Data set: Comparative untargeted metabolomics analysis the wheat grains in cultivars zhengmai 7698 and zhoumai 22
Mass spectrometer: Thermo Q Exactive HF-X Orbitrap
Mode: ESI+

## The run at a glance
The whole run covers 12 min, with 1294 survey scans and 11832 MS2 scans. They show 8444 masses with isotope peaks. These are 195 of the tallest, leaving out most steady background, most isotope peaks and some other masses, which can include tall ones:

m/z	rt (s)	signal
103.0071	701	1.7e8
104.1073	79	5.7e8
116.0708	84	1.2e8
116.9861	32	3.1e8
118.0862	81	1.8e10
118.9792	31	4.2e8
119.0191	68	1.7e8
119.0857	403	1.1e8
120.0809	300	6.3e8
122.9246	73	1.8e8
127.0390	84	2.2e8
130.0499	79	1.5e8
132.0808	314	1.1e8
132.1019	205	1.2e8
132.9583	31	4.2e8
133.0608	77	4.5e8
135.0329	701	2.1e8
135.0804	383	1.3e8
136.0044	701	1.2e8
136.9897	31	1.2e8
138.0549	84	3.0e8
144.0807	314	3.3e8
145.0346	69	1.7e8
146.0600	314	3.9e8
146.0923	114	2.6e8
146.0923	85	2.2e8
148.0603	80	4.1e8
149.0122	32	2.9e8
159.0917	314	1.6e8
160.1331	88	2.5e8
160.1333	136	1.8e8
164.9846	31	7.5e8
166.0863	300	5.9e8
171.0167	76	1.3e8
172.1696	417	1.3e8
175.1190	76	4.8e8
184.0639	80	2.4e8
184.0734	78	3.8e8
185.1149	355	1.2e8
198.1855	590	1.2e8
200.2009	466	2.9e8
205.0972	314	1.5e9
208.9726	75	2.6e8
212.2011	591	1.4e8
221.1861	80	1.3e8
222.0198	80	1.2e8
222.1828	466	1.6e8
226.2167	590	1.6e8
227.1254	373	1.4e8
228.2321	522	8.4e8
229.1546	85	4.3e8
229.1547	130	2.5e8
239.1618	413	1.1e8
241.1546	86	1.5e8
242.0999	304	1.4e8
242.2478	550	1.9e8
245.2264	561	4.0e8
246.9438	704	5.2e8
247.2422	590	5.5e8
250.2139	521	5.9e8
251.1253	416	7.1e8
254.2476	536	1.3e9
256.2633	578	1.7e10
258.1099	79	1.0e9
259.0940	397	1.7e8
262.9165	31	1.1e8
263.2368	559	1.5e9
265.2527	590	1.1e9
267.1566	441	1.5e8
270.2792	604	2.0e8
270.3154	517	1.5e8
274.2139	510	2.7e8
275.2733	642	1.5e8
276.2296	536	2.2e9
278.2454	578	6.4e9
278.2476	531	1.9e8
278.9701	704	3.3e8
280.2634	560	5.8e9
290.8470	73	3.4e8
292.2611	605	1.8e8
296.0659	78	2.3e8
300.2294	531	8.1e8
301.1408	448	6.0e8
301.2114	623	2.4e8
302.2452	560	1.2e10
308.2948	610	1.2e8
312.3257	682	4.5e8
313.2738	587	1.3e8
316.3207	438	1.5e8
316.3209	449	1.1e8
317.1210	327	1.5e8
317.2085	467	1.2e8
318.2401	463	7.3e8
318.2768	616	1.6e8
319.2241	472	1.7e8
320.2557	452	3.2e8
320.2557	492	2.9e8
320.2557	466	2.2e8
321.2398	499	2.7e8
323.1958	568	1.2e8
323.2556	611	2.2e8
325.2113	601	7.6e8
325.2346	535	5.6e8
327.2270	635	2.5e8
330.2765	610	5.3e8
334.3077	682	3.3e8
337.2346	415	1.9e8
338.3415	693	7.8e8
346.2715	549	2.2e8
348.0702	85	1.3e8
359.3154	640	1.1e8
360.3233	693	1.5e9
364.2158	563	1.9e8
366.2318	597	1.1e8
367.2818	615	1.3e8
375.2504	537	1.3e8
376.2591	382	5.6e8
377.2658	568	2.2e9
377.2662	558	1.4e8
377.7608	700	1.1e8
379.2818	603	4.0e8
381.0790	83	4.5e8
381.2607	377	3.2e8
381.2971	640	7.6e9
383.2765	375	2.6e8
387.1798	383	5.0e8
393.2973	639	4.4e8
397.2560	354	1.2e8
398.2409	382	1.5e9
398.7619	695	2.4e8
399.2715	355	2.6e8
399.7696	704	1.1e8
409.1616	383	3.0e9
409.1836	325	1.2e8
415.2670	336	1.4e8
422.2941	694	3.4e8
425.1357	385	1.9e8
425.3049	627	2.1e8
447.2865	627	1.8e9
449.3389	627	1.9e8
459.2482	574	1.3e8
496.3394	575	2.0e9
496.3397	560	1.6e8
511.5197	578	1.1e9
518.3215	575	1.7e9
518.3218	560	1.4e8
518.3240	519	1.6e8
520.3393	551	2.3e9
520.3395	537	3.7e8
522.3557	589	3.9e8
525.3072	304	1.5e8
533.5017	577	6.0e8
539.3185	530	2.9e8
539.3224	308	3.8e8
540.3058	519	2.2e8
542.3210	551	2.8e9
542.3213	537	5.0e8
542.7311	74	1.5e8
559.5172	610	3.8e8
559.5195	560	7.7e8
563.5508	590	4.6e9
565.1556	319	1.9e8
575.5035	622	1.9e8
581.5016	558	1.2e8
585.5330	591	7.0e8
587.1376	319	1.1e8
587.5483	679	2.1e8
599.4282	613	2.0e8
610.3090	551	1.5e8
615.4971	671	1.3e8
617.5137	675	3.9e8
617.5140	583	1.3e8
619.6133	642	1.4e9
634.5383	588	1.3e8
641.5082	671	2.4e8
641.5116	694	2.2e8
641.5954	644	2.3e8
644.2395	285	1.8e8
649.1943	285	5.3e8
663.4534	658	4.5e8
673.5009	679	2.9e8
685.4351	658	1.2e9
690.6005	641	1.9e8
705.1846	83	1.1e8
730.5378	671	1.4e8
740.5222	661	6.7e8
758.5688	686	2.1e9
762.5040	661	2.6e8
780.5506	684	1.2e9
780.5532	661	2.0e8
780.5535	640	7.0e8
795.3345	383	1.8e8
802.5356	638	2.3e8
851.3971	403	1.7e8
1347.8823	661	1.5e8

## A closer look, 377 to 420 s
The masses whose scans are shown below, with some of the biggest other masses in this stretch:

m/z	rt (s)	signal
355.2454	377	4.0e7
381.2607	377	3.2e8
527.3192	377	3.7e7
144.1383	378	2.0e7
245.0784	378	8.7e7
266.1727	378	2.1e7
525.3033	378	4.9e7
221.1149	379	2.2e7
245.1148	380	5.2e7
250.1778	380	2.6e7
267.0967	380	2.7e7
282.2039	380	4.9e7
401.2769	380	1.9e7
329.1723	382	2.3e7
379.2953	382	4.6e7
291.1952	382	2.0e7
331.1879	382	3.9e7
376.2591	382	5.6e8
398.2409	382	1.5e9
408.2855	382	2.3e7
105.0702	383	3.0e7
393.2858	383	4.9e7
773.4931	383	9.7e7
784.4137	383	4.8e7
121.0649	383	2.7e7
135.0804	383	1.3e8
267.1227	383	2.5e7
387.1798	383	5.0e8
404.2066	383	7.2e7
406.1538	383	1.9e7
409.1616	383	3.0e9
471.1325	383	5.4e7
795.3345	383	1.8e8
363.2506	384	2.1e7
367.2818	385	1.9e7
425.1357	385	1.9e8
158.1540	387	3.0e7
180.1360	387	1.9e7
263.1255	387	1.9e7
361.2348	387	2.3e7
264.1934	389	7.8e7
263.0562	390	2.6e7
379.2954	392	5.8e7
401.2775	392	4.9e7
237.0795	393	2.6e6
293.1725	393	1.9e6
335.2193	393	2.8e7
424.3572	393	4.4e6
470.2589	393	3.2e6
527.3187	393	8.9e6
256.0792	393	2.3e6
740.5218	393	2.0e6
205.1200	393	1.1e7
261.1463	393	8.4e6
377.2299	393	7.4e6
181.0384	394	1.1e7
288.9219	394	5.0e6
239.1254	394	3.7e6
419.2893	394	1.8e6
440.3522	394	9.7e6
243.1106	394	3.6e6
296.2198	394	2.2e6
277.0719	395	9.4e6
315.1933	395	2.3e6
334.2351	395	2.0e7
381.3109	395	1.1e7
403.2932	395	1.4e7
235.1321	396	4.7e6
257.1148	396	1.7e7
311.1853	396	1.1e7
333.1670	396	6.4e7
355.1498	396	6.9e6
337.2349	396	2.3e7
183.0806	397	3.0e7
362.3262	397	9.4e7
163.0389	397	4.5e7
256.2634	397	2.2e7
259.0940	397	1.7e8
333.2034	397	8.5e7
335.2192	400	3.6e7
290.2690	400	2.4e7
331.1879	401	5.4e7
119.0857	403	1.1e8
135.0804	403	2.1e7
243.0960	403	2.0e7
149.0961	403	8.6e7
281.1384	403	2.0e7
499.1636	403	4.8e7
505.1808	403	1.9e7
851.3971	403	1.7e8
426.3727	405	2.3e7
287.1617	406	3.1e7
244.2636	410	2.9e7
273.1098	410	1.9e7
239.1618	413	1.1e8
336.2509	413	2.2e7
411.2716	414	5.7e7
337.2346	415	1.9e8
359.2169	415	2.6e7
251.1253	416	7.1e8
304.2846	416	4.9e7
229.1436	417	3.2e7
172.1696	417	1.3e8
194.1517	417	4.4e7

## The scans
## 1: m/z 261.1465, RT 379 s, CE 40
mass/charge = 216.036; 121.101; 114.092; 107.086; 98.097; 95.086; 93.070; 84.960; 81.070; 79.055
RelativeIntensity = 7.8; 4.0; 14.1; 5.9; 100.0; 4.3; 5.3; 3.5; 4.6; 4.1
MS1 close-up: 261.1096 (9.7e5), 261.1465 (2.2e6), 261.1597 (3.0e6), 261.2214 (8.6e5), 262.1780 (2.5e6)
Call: Small ions: 114.092 C6H12NO+, 107.086 C8H11+, 98.097 C6H12N+, 93.070 C7H9+. No confident formula. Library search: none. The spectrum may be mixed.

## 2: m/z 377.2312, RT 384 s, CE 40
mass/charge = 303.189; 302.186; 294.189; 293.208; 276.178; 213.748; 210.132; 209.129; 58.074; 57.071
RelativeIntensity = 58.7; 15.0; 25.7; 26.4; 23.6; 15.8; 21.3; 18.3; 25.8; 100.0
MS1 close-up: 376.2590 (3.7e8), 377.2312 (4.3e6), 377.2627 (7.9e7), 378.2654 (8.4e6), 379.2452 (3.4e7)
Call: Tentative composition C20H34NaO5+. This scan alone may not settle the call. The spectrum may be mixed.

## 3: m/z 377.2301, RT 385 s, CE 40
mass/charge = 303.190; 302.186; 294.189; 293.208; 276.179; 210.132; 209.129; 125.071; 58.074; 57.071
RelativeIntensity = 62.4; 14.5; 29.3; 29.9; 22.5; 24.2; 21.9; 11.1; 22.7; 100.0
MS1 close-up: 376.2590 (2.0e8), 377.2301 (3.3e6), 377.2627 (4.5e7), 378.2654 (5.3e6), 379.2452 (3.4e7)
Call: Tentative composition C20H34NaO5+. This scan alone may not settle the call. The spectrum may be mixed.

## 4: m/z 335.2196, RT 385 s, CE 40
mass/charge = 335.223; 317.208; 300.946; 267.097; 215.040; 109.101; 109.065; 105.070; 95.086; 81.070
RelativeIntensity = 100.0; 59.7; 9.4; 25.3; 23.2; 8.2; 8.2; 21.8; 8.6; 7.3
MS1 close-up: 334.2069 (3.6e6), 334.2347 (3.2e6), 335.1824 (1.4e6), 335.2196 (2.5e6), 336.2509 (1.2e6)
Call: Small ions: 109.101 C8H13+, 105.070 C8H9+, 95.086 C7H11+, 81.070 C6H9+. No confident formula. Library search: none. The spectrum may be mixed.

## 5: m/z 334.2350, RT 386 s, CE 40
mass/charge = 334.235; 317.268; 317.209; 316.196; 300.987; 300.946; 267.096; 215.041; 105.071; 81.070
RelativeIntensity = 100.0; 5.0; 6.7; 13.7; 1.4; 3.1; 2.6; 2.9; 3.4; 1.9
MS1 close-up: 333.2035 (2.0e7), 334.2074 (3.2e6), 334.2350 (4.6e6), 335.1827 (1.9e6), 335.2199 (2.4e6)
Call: Precursor loses NH3 to 317.209. Small ions: 105.071 C8H9+, 81.070 C6H9+. No confident formula. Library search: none.

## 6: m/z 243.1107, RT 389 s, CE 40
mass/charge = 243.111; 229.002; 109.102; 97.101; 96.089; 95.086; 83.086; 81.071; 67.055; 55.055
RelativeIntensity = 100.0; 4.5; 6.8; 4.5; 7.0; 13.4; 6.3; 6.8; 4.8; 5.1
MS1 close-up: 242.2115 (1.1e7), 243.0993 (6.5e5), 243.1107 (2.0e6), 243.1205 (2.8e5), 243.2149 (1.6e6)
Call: [M+Na]+ of C12H16N2O2; best candidate, uncertain: O=c1cccc2n1CC1CC2CN(CO)C1. This ion alone may not settle the call. The spectrum may be mixed.
Peak assignments: 55.055 C4H7+; 67.055 C5H7+; 81.071 C6H9+; 83.086 C6H11+; 95.086 C7H11+; 97.101 C7H13+; 109.102 C8H13+; 243.111 precursor

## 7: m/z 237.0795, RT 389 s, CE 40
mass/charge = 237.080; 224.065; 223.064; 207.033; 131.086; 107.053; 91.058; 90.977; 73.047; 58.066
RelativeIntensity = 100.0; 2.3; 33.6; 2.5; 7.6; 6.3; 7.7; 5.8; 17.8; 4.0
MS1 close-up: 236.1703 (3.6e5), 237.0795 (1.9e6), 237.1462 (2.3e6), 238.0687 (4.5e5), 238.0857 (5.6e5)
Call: Likely siloxane background ion. The spectrum may be mixed.

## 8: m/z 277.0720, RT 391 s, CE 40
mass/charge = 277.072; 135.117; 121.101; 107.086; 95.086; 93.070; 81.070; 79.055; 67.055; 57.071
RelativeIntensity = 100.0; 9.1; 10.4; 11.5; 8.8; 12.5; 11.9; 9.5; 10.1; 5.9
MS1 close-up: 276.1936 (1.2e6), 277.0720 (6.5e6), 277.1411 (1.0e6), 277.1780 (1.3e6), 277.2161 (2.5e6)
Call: Tentative composition C14H13O6+. The call may need more than this one scan.

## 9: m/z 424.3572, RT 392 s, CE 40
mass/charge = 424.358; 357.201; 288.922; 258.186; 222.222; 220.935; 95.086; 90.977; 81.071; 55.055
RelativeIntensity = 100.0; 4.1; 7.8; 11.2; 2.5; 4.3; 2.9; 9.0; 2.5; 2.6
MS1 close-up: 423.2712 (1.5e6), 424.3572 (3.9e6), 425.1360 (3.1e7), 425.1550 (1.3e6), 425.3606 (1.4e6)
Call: Tentative composition C29H46NO+. This ion alone may not settle the call.
Peak assignments: 55.055 C4H7+; 81.071 C6H9+; 95.086 C7H11+; 222.222 C15H28N+; 258.186 C17H24NO+; 424.358 precursor

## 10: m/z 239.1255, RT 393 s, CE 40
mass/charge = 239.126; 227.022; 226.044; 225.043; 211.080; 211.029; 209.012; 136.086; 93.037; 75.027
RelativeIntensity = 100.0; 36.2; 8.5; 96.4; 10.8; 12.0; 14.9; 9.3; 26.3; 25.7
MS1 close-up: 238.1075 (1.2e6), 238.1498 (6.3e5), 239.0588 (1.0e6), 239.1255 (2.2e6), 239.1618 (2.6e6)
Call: Likely siloxane background ion. The spectrum may be mixed.

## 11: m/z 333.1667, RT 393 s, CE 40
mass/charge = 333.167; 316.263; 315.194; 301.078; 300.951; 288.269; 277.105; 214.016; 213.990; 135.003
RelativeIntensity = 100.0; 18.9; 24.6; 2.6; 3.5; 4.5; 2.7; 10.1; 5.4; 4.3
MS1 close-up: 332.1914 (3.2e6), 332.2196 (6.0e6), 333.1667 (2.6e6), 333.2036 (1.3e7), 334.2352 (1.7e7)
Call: The ion is C17H26NaO5+. This ion alone may not settle the call. The spectrum may be mixed.

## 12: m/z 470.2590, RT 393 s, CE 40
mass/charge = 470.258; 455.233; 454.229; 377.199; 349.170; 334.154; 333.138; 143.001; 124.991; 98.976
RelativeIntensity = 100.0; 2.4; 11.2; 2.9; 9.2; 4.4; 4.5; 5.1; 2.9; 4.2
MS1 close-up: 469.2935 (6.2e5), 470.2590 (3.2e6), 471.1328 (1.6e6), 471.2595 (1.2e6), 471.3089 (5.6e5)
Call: Likely formula C33H32N3 ([M]+, ion C33H32N3+).

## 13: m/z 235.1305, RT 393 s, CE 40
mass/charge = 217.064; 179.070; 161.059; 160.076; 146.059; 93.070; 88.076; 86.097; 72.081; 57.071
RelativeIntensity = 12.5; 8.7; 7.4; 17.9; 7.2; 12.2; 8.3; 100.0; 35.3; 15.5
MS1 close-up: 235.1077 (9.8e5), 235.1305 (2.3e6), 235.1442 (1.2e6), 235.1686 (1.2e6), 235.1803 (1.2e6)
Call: Small ions: 93.070 C7H9+, 88.076 C4H10NO+, 86.097 C5H12N+, 72.081 C4H10N+, 57.071 C4H9+. No confident formula. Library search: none. The spectrum may be mixed.

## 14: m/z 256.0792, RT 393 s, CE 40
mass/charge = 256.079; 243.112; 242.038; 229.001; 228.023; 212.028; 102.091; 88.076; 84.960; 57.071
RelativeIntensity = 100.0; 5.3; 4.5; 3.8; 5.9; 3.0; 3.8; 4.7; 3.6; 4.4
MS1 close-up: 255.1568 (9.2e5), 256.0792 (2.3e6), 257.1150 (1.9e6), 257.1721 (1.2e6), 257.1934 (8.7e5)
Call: Small ions: 102.091 C5H12NO+, 88.076 C4H10NO+, 57.071 C4H9+. No confident formula. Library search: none.

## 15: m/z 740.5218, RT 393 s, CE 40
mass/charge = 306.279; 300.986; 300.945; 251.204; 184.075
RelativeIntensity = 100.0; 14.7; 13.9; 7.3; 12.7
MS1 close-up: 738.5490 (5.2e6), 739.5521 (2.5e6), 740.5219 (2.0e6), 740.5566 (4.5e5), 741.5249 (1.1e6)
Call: [M+H]+ of C41H74NO8P; probably LNAPE 18:2/N-18:2, CCCCCC=CCC=CCCCCCCCC(=O)NCCOP(=O)(O)OCC(O)COC(=O)CCCCCCCC=CCC=CCCCCC or a near isomer.
Peak assignments: 184.075 C5H15NO4P+; 306.279 C20H36NO+
Structure candidates for C41H74NO8P [M+H]+, most likely first: LNAPE 18:2/N-18:2, CCCCCC=CCC=CCCCCCCCC(=O)NCCOP(=O)(O)OCC(O)COC(=O)CCCCCCCC=CCC=CCCCCC: 0.42; CCCCCC=CCC=CCCCCCCCC(=O)NCCOP(=O)(O)OCC(O)COC(=O)CCCCCCCC=CC=CCCCCCC: 0.14; none of these: 0.44

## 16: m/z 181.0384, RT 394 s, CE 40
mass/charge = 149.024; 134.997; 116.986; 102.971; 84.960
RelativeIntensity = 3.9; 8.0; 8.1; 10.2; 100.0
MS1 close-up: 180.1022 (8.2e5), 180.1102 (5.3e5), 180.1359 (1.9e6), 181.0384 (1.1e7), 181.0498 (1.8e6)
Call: Likely inorganic or metal-containing ion.

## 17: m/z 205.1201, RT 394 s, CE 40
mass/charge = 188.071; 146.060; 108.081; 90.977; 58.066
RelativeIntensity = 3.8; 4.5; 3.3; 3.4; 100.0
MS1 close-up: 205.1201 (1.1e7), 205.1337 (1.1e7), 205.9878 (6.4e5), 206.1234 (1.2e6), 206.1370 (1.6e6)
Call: Small ions: 58.066 C3H8N+. No confident formula. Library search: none. The spectrum may be mixed.

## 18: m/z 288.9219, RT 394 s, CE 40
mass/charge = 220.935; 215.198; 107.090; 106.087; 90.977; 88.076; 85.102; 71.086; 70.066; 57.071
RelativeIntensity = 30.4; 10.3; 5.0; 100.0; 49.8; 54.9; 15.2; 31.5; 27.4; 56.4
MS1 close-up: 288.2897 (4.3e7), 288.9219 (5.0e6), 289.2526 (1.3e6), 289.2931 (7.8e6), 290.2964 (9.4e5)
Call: Small ions: 88.076 C4H10NO+, 85.102 C6H13+, 71.086 C5H11+, 70.066 C4H8N+, 57.071 C4H9+. No confident formula. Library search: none. The spectrum may be mixed.

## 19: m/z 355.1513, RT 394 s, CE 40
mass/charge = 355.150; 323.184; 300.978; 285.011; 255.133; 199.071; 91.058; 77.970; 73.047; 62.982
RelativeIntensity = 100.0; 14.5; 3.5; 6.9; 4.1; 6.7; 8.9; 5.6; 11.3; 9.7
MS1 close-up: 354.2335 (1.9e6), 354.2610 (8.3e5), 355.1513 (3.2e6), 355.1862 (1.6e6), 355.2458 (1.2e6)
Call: Comes out with scan 11, and the two masses fit one molecule, C17H26O5, as [M+Na]+ there and [M+2Na-H]+ here. Going by this scan only: No confident formula. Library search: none. The spectrum may be mixed.

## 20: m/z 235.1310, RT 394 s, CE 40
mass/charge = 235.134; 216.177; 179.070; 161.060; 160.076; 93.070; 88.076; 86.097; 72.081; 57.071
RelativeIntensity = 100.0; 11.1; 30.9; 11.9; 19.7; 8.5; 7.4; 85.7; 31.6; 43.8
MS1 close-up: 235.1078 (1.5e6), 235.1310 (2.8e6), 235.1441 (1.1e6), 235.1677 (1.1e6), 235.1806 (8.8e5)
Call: Small ions: 93.070 C7H9+, 88.076 C4H10NO+, 86.097 C5H12N+, 72.081 C4H10N+, 57.071 C4H9+. No confident formula. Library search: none. The spectrum may be mixed.

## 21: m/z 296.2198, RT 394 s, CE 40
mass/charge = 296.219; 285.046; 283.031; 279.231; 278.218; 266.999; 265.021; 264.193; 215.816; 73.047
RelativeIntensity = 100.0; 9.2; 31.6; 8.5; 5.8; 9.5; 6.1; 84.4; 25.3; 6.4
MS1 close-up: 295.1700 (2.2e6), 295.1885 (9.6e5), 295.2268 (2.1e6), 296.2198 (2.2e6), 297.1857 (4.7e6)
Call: Precursor loses CH4O to 264.193. No confident formula. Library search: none.

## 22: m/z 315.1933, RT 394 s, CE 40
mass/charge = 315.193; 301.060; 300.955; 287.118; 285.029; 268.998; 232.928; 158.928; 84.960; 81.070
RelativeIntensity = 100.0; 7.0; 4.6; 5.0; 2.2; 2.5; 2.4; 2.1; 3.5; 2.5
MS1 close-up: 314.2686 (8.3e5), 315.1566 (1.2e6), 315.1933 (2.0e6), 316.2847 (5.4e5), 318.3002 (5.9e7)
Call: The ion is C18H28NaO3+. This ion alone may not settle the call.

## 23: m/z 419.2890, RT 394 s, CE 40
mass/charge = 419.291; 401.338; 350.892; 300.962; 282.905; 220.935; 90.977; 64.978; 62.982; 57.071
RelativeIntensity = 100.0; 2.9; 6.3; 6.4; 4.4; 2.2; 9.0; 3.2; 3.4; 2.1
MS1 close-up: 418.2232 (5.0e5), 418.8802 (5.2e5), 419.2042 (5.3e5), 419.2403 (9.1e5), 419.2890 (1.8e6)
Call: Tentative composition C22H40N2NaO4+. This ion alone may not settle the call. The spectrum may be mixed.

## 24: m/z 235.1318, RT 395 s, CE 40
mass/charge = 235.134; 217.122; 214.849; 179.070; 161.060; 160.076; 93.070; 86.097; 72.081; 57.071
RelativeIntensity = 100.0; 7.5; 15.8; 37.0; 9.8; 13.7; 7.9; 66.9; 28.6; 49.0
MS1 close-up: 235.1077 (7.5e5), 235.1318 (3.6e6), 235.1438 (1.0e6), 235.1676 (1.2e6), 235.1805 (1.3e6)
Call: Precursor loses C4H8 to 179.070. Small ions: 93.070 C7H9+, 86.097 C5H12N+, 72.081 C4H10N+, 57.071 C4H9+. No confident formula. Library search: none. The spectrum may be mixed.

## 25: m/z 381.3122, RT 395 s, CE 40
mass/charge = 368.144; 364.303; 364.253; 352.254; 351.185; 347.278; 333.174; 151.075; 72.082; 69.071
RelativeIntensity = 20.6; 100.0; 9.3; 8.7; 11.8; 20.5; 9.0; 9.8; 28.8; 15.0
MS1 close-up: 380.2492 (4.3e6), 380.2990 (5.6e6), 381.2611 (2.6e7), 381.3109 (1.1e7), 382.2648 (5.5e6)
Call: Tentative composition C22H41N2O3+. This ion alone may not settle the call. Some main peaks are unassigned, so the spectrum may be mixed. The spectrum may be mixed.

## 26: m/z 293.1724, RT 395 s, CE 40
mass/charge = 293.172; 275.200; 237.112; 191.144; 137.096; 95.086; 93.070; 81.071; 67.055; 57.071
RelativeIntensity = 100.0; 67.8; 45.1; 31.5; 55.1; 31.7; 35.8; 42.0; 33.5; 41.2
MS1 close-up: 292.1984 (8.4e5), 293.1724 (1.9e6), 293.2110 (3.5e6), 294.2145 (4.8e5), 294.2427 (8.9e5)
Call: Tentative composition C15H26NaO4+. This ion alone may not settle the call. The spectrum may be mixed.
Peak assignments: 57.071 C4H9+; 67.055 C5H7+; 81.071 C6H9+; 93.070 C7H9+; 95.086 C7H11+; 137.096 C9H13O+; 191.144 C13H19O+; 293.172 precursor

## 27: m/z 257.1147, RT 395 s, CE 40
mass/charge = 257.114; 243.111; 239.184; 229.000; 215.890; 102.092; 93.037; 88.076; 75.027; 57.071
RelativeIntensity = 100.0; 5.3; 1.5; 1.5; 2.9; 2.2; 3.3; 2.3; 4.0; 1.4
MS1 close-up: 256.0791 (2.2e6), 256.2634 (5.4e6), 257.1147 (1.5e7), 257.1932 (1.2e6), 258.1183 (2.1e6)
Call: Small ions: 102.092 C5H12NO+, 88.076 C4H10NO+, 57.071 C4H9+. No confident formula. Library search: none.

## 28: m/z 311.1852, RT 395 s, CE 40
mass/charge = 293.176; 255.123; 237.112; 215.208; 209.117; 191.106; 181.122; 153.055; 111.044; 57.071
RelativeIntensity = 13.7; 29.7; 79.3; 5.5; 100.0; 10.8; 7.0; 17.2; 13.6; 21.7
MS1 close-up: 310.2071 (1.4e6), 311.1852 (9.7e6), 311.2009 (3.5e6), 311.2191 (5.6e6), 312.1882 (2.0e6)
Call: Appears at about the same time as scan 11, and the two masses fit one molecule, C17H26O5, as [M+Na]+ there and [M+H]+ here. The ion is then C17H27O5+.
Peak assignments: 57.071 C4H9+; 111.044 C6H7O2+; 153.055 C8H9O3+; 181.122 C11H17O2+; 191.106 C12H15O2+; 209.117 C12H17O3+; 237.112 C13H17O4+; 255.123 C13H19O5+; 293.176 C17H25O4+

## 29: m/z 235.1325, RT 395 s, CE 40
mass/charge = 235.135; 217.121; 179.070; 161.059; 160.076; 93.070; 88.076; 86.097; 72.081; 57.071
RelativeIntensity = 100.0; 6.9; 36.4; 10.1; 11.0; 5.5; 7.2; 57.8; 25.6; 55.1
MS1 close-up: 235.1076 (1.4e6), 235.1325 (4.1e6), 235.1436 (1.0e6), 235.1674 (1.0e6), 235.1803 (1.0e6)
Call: Precursor loses C4H8 to 179.070. Small ions: 93.070 C7H9+, 88.076 C4H10NO+, 86.097 C5H12N+, 72.081 C4H10N+, 57.071 C4H9+. No confident formula. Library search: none. The spectrum may be mixed.

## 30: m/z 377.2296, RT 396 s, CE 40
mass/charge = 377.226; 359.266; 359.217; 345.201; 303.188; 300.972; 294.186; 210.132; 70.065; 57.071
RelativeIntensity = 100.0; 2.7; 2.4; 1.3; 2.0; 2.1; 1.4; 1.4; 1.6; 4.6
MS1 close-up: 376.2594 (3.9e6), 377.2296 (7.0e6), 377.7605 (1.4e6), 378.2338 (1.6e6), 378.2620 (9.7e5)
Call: Small ions: 70.065 C4H8N+, 57.071 C4H9+. No confident formula. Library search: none.

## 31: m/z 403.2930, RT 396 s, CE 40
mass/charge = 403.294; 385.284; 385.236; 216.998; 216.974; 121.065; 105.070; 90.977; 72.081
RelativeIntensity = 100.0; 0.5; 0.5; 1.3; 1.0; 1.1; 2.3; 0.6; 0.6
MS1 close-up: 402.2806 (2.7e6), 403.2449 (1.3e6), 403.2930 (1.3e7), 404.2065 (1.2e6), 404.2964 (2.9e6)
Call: Likely formula C22H40N2O3 ([M+Na]+, ion C22H40N2NaO3+). This scan alone may not settle the call.
Peak assignments: 72.081 C4H10N+; 105.070 C8H9+; 121.065 C8H9O+; 385.284 C22H38N2NaO2+; 403.294 precursor
Structure candidates for C22H40N2O3 [M+Na]+, most likely first: COCCNC(=O)CCC12CCC(C)(O)CC1C(C)(C)CC2NC1CCC1: 0.06; CC12CCC(O)CC1CCC1C2CCC2(C)C(CNOCCN)CCC12O: 0.05; none of these: 0.89

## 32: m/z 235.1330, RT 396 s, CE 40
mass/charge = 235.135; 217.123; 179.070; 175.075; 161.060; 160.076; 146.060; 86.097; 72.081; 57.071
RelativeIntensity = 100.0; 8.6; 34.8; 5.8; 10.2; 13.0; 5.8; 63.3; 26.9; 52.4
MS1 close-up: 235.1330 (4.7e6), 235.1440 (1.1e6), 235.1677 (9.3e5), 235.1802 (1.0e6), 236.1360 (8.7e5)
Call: Precursor loses H2O to 217.123, C4H8 to 179.070. Small ions: 86.097 C5H12N+, 72.081 C4H10N+, 57.071 C4H9+. No confident formula. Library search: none.

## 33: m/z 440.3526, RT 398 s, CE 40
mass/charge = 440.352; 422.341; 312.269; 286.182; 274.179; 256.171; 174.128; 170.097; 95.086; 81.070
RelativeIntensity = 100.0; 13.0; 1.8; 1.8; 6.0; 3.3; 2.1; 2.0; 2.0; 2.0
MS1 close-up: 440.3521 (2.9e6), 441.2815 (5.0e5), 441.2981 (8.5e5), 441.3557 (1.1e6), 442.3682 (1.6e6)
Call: Tentative composition C29H46NO2+. This scan alone may not settle the call.
Peak assignments: 81.070 C6H9+; 95.086 C7H11+; 170.097 C12H12N+; 174.128 C12H16N+; 256.171 C17H22NO+; 286.182 C18H24NO2+; 312.269 C22H34N+; 422.341 C29H44NO+; 440.352 precursor

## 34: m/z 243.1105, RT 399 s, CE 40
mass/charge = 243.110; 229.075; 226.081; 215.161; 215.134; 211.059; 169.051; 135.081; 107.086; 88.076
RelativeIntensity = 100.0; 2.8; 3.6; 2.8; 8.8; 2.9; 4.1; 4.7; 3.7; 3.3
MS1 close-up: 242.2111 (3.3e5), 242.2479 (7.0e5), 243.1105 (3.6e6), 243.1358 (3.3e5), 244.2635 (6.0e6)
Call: The ion is C12H16N2NaO2+. This ion alone may not settle the call.

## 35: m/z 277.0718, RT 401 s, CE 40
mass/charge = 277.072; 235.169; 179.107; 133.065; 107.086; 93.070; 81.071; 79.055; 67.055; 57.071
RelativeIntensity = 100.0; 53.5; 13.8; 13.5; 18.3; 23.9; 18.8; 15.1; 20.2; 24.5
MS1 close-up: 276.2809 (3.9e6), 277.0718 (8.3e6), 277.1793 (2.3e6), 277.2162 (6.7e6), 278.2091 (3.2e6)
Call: Tentative composition C14H13O6+. The call may need more than this one scan. The spectrum may be mixed.

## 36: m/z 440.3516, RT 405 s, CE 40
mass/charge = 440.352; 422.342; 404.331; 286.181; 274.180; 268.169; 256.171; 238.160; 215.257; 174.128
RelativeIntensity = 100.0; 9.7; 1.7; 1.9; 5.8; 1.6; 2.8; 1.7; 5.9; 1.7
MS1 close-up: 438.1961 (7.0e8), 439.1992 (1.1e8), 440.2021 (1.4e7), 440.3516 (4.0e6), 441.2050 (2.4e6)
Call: Tentative composition C29H46NO2+. The spectrum may be mixed.
Peak assignments: 174.128 C12H16N+; 238.160 C17H20N+; 256.171 C17H22NO+; 274.180 C17H24NO2+; 286.181 C18H24NO2+; 404.331 C29H42N+; 422.342 C29H44NO+; 440.352 precursor
Structure candidates for C29H45NO2 [M+H]+, most likely first: C=C1CC(CC#N)C(O)CC1=CC=C1CCCC2(C)C1CCC2C(C)CCCC(C)(C)O: 0.07; C#CCNC(=O)C=CCCC(C)C1CCC2C3CCC4CC(O)CCC4(C)C3CCC12C: 0.06; C=C(CCC(C)C1CCC2(N)C3=C(C(=O)CC12C)C1(C)CCC(=O)C(C)C1CC3)C(C)C: 0.03; none of these: 0.84

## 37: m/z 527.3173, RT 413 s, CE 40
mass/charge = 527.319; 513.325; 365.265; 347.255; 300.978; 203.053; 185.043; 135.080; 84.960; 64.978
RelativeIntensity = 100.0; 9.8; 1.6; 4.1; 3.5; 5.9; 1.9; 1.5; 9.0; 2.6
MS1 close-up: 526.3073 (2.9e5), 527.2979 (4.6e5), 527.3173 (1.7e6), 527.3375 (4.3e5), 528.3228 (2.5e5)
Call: The ion is C26H48NaO9+. This scan alone may not settle the call.

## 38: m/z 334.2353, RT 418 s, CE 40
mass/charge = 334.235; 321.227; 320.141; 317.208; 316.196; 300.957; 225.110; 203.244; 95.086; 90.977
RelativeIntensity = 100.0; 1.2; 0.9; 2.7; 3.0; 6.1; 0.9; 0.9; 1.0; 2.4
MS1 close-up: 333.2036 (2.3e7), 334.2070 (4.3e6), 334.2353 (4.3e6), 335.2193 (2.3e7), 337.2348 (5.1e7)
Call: Tentative composition C18H33NNaO3+. This scan alone may not settle the call. The spectrum may be mixed.

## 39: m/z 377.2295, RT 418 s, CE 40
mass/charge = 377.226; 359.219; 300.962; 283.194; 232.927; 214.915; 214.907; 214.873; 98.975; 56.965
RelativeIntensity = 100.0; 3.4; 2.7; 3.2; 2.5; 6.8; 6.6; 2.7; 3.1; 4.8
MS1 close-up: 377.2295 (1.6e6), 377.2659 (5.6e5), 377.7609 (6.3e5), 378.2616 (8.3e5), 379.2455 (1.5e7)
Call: Precursor loses H2O to 359.219. No confident formula. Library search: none.

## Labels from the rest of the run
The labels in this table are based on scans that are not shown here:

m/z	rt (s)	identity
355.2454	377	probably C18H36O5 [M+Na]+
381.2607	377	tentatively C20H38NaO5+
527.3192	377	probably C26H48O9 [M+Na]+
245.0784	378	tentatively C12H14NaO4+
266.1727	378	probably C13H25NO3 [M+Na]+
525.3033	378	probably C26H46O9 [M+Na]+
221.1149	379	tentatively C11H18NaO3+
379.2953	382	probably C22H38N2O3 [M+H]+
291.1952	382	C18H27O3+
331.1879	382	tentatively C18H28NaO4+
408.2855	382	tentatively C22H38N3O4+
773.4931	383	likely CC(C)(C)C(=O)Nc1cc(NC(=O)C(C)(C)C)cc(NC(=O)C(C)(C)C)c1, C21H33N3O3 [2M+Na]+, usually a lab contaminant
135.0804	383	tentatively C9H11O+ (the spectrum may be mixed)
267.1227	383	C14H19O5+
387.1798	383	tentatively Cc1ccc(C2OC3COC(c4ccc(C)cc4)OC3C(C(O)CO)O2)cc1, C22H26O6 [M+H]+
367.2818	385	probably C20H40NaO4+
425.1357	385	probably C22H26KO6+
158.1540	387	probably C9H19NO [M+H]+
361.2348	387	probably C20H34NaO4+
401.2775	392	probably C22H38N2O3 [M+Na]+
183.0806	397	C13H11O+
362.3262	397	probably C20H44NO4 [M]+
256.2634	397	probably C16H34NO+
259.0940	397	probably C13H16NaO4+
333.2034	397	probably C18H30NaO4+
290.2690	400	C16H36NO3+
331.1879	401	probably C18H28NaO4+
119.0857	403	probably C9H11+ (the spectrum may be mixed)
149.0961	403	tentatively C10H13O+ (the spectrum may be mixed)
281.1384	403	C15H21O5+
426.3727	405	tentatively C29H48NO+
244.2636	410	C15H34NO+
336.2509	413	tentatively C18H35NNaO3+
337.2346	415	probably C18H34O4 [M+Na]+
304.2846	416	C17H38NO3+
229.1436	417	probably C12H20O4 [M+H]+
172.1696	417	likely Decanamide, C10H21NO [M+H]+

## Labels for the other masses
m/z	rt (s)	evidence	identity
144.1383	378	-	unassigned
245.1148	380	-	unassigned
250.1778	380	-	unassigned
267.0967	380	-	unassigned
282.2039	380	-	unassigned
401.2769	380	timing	probably [M+Na]+ of the molecule that gives 379.2953 (C22H38N2O3)
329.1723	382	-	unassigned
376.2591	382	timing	probably [M+H]+ of the molecule that gives 773.4931 (C21H33N3O3), usually a lab contaminant
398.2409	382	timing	probably [M+Na]+ of the molecule that gives 773.4931 (C21H33N3O3), usually a lab contaminant
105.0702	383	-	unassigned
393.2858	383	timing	probably [M+NH4]+ of the molecule that gives 773.4931 (C21H33N3O3), usually a lab contaminant
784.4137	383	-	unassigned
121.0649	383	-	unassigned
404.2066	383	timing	probably [M+NH4]+ of the molecule that gives 387.1798 (C22H26O6)
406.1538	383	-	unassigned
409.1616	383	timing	probably [M+Na]+ of the molecule that gives 387.1798 (C22H26O6)
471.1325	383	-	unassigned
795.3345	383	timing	probably [2M+Na]+ of the molecule that gives 387.1798 (C22H26O6)
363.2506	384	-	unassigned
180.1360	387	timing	probably [M+Na]+ of the molecule that gives 158.1540 (C9H19NO)
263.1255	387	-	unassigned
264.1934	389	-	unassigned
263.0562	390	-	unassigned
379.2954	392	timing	probably [M+H]+ of the molecule that gives 401.2775 (C22H38N2O3)
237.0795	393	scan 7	probably a siloxane background ion
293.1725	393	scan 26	tentatively C15H26NaO4+ (the spectrum may be mixed)
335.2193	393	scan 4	unassigned
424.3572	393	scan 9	tentatively C29H46NO+
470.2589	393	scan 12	probably C33H32N3 [M]+
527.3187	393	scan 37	probably C26H48NaO9+
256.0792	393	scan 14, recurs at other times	unassigned (perhaps background, or a peak's tail)
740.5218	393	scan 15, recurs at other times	likely LNAPE 18:2/N-18:2 or an isomer, C41H74NO8P [M+H]+ (perhaps background, or a peak's tail)
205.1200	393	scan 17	unassigned
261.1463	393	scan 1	unassigned
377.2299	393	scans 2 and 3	tentatively C20H34NaO5+ (the spectrum may be mixed)
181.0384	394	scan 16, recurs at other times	probably an inorganic or metal-containing ion (perhaps background, or a peak's tail)
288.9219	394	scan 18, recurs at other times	unassigned (perhaps background, or a peak's tail)
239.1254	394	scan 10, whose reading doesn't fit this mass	unassigned
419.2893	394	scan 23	tentatively C22H40N2NaO4+ (the spectrum may be mixed)
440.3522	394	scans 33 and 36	tentatively C29H46NO2+
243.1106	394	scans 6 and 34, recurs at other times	tentatively O=c1cccc2n1CC1CC2CN(CO)C1, C12H16N2O2 [M+Na]+ (the spectrum may be mixed) (perhaps background, or a peak's tail)
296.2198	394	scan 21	unassigned
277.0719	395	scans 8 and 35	tentatively C14H13O6+
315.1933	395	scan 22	probably C18H28NaO3+
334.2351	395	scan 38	tentatively C18H33NNaO3+ (the spectrum may be mixed)
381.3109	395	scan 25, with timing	probably [M+H]+ of the molecule that gives 403.2932 (C22H40N2O3)
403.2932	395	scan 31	probably C22H40N2O3 [M+Na]+
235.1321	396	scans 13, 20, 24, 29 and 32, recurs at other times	unassigned (perhaps background, or a peak's tail)
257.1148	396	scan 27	unassigned
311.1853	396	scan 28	probably C17H26O5 [M+H]+ (the spectrum may be mixed)
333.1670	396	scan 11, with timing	probably [M+Na]+ of the molecule that gives 311.1853 (C17H26O5)
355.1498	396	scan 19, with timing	probably [M+2Na-H]+ of the molecule that gives 311.1853 (C17H26O5)
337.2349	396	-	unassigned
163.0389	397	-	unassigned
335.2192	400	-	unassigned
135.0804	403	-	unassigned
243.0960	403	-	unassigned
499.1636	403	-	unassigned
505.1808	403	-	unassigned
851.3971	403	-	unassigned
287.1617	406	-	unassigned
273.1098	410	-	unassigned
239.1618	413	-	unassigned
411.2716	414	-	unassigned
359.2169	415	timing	probably [M+2Na-H]+ of the molecule that gives 337.2346 (C18H34O4)
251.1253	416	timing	probably [M+Na]+ of the molecule that gives 229.1436 (C12H20O4)
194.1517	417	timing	probably [M+Na]+ of the molecule that gives 172.1696 (likely Decanamide)

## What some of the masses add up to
- At 382 s, 2 masses probably come from one molecule, C22H38N2O3: 379.2953 [M+H]+ and 401.2769 [M+Na]+.
- At 383 s, 4 masses probably come from one molecule, likely CC(C)(C)C(=O)Nc1cc(NC(=O)C(C)(C)C)cc(NC(=O)C(C)(C)C)c1 (C21H33N3O3), usually a lab contaminant: 773.4931 [2M+Na]+, 376.2591 [M+H]+, 398.2409 [M+Na]+ and 393.2858 [M+NH4]+.
- At 383 s, 4 masses probably come from one molecule, tentatively Cc1ccc(C2OC3COC(c4ccc(C)cc4)OC3C(C(O)CO)O2)cc1 (C22H26O6): 387.1798 [M+H]+, 409.1616 [M+Na]+, 404.2066 [M+NH4]+ and 795.3345 [2M+Na]+.
- At 387 s, 2 masses probably come from one molecule, C9H19NO: 158.1540 [M+H]+ and 180.1360 [M+Na]+.
- At 392 s, 2 masses probably come from one molecule, C22H38N2O3: 401.2775 [M+Na]+ and 379.2954 [M+H]+.
- At 395 s, 2 masses probably come from one molecule, C22H40N2O3: 403.2932 [M+Na]+ and 381.3109 [M+H]+.
- At 396 s, 3 masses probably come from one molecule, C17H26O5: 311.1853 [M+H]+, 333.1670 [M+Na]+ and 355.1498 [M+2Na-H]+.
- At 415 s, 2 masses probably come from one molecule, C18H34O4: 337.2346 [M+Na]+ and 359.2169 [M+2Na-H]+.
- At 417 s, 2 masses probably come from one molecule, C12H20O4: 229.1436 [M+H]+ and 251.1253 [M+Na]+.
- At 417 s, 2 masses probably come from one molecule, likely Decanamide (C10H21NO): 172.1696 [M+H]+ and 194.1517 [M+Na]+.